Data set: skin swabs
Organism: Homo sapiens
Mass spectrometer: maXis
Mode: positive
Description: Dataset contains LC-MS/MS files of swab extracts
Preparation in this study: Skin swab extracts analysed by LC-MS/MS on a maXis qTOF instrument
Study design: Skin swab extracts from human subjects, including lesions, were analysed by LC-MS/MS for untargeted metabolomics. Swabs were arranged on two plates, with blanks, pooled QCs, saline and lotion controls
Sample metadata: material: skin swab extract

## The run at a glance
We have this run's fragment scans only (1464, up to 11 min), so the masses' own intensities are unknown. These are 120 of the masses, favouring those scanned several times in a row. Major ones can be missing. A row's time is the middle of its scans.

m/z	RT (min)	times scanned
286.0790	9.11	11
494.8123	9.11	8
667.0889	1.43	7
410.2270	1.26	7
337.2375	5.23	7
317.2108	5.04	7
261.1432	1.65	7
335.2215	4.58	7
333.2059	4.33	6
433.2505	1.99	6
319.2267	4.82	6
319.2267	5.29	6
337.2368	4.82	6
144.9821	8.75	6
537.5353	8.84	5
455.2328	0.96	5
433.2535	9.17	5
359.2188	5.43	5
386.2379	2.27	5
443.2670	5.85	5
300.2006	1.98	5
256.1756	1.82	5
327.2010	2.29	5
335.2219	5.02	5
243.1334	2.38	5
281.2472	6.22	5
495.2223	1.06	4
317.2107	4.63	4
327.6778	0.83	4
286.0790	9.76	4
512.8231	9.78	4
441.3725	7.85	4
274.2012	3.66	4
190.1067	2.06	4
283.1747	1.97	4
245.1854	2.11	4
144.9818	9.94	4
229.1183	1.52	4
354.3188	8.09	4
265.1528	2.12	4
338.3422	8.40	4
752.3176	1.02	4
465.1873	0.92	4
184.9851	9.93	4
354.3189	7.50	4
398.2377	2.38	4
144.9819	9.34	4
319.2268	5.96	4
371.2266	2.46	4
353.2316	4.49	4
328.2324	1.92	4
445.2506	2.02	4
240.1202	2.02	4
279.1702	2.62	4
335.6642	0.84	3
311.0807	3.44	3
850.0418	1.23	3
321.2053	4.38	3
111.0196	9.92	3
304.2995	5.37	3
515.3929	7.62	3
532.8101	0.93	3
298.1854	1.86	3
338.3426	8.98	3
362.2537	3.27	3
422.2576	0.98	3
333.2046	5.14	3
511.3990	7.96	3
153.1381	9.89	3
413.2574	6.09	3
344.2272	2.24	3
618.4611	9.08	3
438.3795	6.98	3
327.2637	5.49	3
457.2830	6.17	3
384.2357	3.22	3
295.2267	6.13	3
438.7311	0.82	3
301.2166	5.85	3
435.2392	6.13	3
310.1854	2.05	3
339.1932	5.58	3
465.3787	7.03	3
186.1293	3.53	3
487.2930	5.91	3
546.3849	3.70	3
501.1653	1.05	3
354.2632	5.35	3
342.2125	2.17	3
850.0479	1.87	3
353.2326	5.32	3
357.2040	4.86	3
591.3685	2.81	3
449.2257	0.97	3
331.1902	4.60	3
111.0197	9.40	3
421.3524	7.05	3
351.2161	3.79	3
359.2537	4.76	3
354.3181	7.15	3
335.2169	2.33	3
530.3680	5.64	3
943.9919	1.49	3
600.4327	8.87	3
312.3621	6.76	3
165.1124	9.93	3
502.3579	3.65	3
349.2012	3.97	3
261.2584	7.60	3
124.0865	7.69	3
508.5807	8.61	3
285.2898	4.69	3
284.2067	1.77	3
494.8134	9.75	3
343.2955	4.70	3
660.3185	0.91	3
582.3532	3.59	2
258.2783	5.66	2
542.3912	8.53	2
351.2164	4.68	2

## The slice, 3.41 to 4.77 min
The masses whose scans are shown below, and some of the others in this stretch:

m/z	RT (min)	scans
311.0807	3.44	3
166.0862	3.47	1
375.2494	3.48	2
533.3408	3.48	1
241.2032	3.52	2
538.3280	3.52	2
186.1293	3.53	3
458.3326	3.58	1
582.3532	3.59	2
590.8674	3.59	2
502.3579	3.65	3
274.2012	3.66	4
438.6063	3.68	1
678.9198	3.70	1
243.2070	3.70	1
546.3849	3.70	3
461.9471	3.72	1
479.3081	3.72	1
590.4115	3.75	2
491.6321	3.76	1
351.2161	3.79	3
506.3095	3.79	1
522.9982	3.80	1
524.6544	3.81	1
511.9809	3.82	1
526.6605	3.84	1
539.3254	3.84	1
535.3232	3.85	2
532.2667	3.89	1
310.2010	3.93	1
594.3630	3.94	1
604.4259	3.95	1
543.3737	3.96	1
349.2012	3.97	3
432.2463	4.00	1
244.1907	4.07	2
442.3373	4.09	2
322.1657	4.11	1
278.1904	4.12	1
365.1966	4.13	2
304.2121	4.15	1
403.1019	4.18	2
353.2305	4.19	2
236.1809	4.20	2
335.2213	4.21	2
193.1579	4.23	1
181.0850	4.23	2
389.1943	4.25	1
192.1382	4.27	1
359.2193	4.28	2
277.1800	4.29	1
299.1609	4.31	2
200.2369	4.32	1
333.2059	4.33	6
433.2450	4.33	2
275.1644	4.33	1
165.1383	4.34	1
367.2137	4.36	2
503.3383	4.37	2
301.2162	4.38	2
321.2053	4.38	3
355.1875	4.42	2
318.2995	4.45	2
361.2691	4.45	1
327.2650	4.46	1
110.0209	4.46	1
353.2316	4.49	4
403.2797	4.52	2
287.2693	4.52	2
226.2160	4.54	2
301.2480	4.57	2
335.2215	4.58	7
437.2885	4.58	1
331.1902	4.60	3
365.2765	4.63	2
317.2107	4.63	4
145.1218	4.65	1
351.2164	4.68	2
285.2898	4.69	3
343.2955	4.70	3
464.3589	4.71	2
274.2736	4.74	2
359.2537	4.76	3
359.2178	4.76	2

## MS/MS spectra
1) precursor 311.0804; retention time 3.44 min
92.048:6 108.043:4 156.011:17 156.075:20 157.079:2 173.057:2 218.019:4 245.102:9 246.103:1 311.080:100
C12H14N4O4S, seen as [M+H]+. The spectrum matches Sulfadimethoxine, COc1cc(NS(=O)(=O)c2ccc(N)cc2)nc(OC)n1 (MSI level 2). Compound class: Benzenoids > Benzene and substituted derivatives.

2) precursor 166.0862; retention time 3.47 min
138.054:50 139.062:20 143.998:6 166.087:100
Ion C9H12NO2+, likely [M+H]+ of C9H11NO2; structure open. Estimated probability 0.97.
Candidates for C9H11NO2 [M+H]+, with the chance of each:
- Ethyl 3-aminobenzoate, CCOC(=O)c1cccc(N)c1: 0.37
- something else: 0.63

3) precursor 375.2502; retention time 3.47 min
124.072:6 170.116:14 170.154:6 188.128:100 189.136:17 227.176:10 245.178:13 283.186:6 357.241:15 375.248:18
Possibly a dimer of the ion at 188.128. Mass differences fit H2O to 357.241. Candidate ion formulas, none certain: C18H35N2O6+, score 0.23. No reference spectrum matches.

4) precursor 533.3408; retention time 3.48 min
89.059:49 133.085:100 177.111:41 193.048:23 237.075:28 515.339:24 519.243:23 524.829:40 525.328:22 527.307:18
Fragments with one fitting formula: 89.059 C4H9O2+. No confident formula. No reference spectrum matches.

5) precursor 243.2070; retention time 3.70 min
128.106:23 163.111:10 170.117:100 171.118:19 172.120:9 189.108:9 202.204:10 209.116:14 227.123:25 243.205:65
Candidate ion formulas, none certain: C13H27N2O2+, score 0.13. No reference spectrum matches.

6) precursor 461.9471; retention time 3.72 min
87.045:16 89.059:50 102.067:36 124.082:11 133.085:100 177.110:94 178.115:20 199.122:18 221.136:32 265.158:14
Fragments with one fitting formula: 89.059 C4H9O2+, 87.045 C4H7O2+. No confident formula. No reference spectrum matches.

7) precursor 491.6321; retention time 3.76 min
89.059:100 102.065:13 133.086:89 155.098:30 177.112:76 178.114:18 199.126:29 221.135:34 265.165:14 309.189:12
Fragments with one fitting formula: 89.059 C4H9O2+. No confident formula. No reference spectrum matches.

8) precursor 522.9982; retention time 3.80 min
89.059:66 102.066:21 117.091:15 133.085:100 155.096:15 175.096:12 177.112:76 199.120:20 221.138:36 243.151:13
Fragments with one fitting formula: 89.059 C4H9O2+. No confident formula. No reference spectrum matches.

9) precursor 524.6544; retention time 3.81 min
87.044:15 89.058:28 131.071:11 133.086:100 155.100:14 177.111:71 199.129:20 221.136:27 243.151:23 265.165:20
Fragments with one fitting formula: 89.058 C4H9O2+, 87.044 C4H7O2+. No confident formula. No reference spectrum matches.

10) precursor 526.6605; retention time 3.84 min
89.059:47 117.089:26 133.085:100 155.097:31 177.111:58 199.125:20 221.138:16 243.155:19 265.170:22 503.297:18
Fragments with one fitting formula: 89.059 C4H9O2+. No confident formula. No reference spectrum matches.

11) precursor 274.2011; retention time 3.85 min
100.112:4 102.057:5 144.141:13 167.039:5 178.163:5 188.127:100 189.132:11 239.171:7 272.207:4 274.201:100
Candidate ion formulas, none certain: C14H28NO4+, score 0.50. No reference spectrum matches.

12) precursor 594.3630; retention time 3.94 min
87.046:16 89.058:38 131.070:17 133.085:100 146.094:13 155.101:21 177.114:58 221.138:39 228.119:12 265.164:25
Fragments with one fitting formula: 89.058 C4H9O2+, 87.046 C4H7O2+. No confident formula. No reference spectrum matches.

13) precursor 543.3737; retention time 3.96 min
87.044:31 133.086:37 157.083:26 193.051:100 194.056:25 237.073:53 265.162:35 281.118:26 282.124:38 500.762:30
Fragments with one fitting formula: 87.044 C4H7O2+. No confident formula. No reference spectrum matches.

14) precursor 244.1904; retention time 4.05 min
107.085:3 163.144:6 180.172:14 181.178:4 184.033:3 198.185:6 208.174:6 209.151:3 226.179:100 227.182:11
Ion C13H26NO3+, likely [M+H]+ of C13H25NO3; structure open. Estimated probability 0.96.

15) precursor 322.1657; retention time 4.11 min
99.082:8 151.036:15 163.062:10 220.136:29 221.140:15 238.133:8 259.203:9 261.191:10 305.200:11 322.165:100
Fragments with one fitting formula: 99.082 C6H11O+. No confident formula. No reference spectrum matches.

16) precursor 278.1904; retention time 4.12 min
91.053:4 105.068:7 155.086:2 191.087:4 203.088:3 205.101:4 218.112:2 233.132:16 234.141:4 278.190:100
Ion formula C20H24N+; adduct and structure open. Estimated probability 1.00. Class: Dibenzocycloheptenes.

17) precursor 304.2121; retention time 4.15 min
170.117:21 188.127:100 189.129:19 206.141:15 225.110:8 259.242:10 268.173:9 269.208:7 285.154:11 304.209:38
Candidate ion formulas, none certain: C15H30NO5+, score 0.21. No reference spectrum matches.

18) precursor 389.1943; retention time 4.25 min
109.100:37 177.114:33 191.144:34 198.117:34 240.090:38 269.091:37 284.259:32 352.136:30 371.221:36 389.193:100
Ion formula probably C20H30NaO6+. This ion alone may not settle the call. Some main peaks are unassigned, so the spectrum may be mixed.

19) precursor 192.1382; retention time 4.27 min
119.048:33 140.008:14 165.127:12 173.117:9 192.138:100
Ion formula C12H18NO+; adduct and structure open. Estimated probability 0.95. Class: Benzene and substituted derivatives.

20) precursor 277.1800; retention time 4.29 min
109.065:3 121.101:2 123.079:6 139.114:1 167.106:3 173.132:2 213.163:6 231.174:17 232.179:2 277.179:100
Ion formula C17H25O3+; adduct and structure open. Estimated probability 1.00.

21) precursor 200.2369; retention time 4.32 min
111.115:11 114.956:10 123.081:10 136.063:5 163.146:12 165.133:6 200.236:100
Ion formula probably C13H30N+.

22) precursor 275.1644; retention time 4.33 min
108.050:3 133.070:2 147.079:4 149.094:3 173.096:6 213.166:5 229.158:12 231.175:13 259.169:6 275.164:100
Ion formula C17H23O3+; adduct and structure open. Estimated probability 0.97.

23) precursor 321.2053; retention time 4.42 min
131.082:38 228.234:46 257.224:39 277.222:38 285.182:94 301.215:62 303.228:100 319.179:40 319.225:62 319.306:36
Mass differences fit 2 H2O to 285.182. Ion formula probably C19H29O4+. A better scan would help confirm this. Some main peaks are unassigned, so the spectrum may be mixed.

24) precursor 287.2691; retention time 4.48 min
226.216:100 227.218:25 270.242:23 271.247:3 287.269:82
Ion C16H35N2O2+, likely [M+H]+ of C16H34N2O2; structure open. Estimated probability 0.99.
Candidates for C16H34N2O2 [M+H]+, with the chance of each:
- N-[2-(2-hydroxyethylamino)ethyl]dodecanamide, CCCCCCCCCCCC(=O)NCCNCCO: 0.47
- N-(2-aminoethyl)-N-(2-hydroxyethyl)dodecanamide, CCCCCCCCCCCC(=O)N(CCN)CCO: 0.05
- something else: 0.48

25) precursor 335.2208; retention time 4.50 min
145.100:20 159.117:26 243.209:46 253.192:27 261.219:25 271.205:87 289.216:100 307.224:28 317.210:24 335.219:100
Ion formula C20H31O4+; adduct and structure open. Estimated probability 0.98.

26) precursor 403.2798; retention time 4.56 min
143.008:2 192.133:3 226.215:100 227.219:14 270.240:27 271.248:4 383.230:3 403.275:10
Ion formula probably C20H39N2O6+. Estimated probability 0.67. Class: Carboxylic acids and derivatives.
Candidates for C20H38N2O6 [M+H]+, with the chance of each:
- CCCCCCCCCCCC(=O)N(CCO)CCN(CC(=O)O)CC(=O)O: 0.28
- CCCCCCCCCCCC(=O)NCCN(CCOCC(=O)O)CC(=O)O: 0.10
- something else: 0.62

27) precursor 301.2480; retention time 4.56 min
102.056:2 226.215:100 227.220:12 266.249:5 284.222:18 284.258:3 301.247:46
Ion C16H33N2O3+, likely [M+H]+ of C16H32N2O3; structure open. Estimated probability 0.99. Class: Carboxylic acids and derivatives.
Candidates for C16H32N2O3 [M+H]+, with the chance of each:
- 2-[2-(dodecanoylamino)ethylamino]acetic acid, CCCCCCCCCCCC(=O)NCCNCC(=O)O: 0.15
- something else: 0.85

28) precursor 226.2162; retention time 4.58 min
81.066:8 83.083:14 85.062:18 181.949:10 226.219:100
Ion formula probably C14H28NO+. This ion alone may not settle the call.

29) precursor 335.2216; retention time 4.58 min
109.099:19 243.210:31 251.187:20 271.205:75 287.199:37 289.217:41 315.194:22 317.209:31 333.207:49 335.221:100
Mass differences fit H2O to 317.209, CH2O2 to 289.217, CH2O2 + H2O to 271.205. Ion formula C20H31O4+; adduct and structure open.

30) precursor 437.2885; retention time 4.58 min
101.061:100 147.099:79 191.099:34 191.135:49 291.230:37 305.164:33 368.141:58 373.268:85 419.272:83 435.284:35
Mass differences fit C6H10O4 to 291.230. Ion formula probably C25H41O6+. A better scan would help confirm this. Some main peaks are unassigned, so the spectrum may be mixed.

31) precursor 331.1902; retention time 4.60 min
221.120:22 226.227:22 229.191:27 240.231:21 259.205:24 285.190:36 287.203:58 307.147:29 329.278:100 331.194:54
Mass differences fit CO2 to 287.203. Ion formula probably C20H27O4+. Some main peaks are unassigned, so the spectrum may be mixed.

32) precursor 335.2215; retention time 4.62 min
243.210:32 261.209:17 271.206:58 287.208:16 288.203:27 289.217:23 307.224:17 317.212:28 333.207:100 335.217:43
Mass differences fit H2O to 317.212, CO to 307.224, CH2O2 to 289.217, CH2O2 + H2O to 271.206. Ion formula C20H31O4+; adduct and structure open.

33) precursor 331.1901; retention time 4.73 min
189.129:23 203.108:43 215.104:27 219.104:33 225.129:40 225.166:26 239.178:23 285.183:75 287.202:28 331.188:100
Ion formula C20H27O4+; adduct and structure open. Estimated probability 1.00.

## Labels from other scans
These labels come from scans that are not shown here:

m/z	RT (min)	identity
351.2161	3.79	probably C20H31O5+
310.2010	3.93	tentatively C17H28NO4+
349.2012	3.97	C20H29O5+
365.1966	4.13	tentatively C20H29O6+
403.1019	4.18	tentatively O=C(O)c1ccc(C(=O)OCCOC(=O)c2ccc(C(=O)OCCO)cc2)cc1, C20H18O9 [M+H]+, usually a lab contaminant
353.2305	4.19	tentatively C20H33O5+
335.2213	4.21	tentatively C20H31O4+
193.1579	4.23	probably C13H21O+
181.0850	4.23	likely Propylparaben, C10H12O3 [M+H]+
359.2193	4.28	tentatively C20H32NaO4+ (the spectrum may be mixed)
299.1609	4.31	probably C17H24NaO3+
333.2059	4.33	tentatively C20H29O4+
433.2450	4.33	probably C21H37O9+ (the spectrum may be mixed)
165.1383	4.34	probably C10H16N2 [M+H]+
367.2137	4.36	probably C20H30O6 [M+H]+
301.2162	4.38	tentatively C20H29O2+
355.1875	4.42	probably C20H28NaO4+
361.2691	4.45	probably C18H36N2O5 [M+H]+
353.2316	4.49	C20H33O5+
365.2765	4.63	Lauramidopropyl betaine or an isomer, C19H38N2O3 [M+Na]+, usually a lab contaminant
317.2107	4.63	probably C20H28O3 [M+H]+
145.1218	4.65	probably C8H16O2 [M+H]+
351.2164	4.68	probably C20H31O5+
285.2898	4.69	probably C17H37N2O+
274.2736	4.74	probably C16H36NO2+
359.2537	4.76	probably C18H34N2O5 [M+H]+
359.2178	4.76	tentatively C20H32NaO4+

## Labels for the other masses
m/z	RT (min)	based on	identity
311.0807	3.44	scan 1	putatively Sulfadimethoxine, C12H14N4O4S [M+H]+, often an added standard
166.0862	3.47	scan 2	probably C9H11NO2 [M+H]+
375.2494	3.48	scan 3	no label
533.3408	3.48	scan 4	no label
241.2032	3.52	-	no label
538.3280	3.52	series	likely a PEG-type polymer or detergent, one of a series with steps of C2H4O
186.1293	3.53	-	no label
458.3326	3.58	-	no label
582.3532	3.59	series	likely a PEG-type polymer or detergent, one of a series with steps of C2H4O
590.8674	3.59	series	likely a PEG-type polymer or detergent, one of a series with steps of C2H4O
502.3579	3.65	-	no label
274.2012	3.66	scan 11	no label
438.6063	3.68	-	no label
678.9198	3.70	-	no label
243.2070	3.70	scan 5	no label
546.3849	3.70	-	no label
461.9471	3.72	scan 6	no label
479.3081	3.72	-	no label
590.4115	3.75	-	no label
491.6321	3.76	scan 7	no label
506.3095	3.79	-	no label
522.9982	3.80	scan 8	no label
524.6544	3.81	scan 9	no label
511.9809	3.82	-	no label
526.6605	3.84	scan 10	no label
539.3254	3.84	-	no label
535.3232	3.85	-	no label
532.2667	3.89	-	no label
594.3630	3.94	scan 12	no label
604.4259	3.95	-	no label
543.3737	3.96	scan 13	no label
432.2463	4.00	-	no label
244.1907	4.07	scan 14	probably C13H25NO3 [M+H]+
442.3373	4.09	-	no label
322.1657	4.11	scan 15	no label
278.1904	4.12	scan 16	C20H24N+
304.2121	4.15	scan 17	no label
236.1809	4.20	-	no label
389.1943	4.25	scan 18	tentatively C20H30NaO6+ (the spectrum may be mixed)
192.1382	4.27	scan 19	C12H18NO+
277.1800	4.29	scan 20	C17H25O3+
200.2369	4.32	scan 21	tentatively C13H30N+
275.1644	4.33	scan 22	C17H23O3+
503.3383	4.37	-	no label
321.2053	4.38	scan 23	tentatively C19H29O4+ (the spectrum may be mixed)
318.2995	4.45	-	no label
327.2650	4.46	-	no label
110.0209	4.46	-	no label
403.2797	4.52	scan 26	tentatively C20H39N2O6+
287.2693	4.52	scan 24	probably C16H34N2O2 [M+H]+
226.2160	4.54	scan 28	tentatively C14H28NO+
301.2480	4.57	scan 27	probably C16H32N2O3 [M+H]+
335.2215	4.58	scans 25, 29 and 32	C20H31O4+
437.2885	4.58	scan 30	tentatively C25H41O6+ (the spectrum may be mixed)
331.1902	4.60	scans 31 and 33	tentatively C20H27O4+ (the spectrum may be mixed)
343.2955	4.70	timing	probably [M+H]+ of the molecule that gives 365.2765 (Lauramidopropyl betaine or an isomer), usually a lab contaminant
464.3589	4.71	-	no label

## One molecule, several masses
- At 4.63 min, 2 masses probably come from one molecule, Lauramidopropyl betaine or an isomer (C19H38N2O3), usually a lab contaminant: 365.2765 [M+Na]+ and 343.2955 [M+H]+.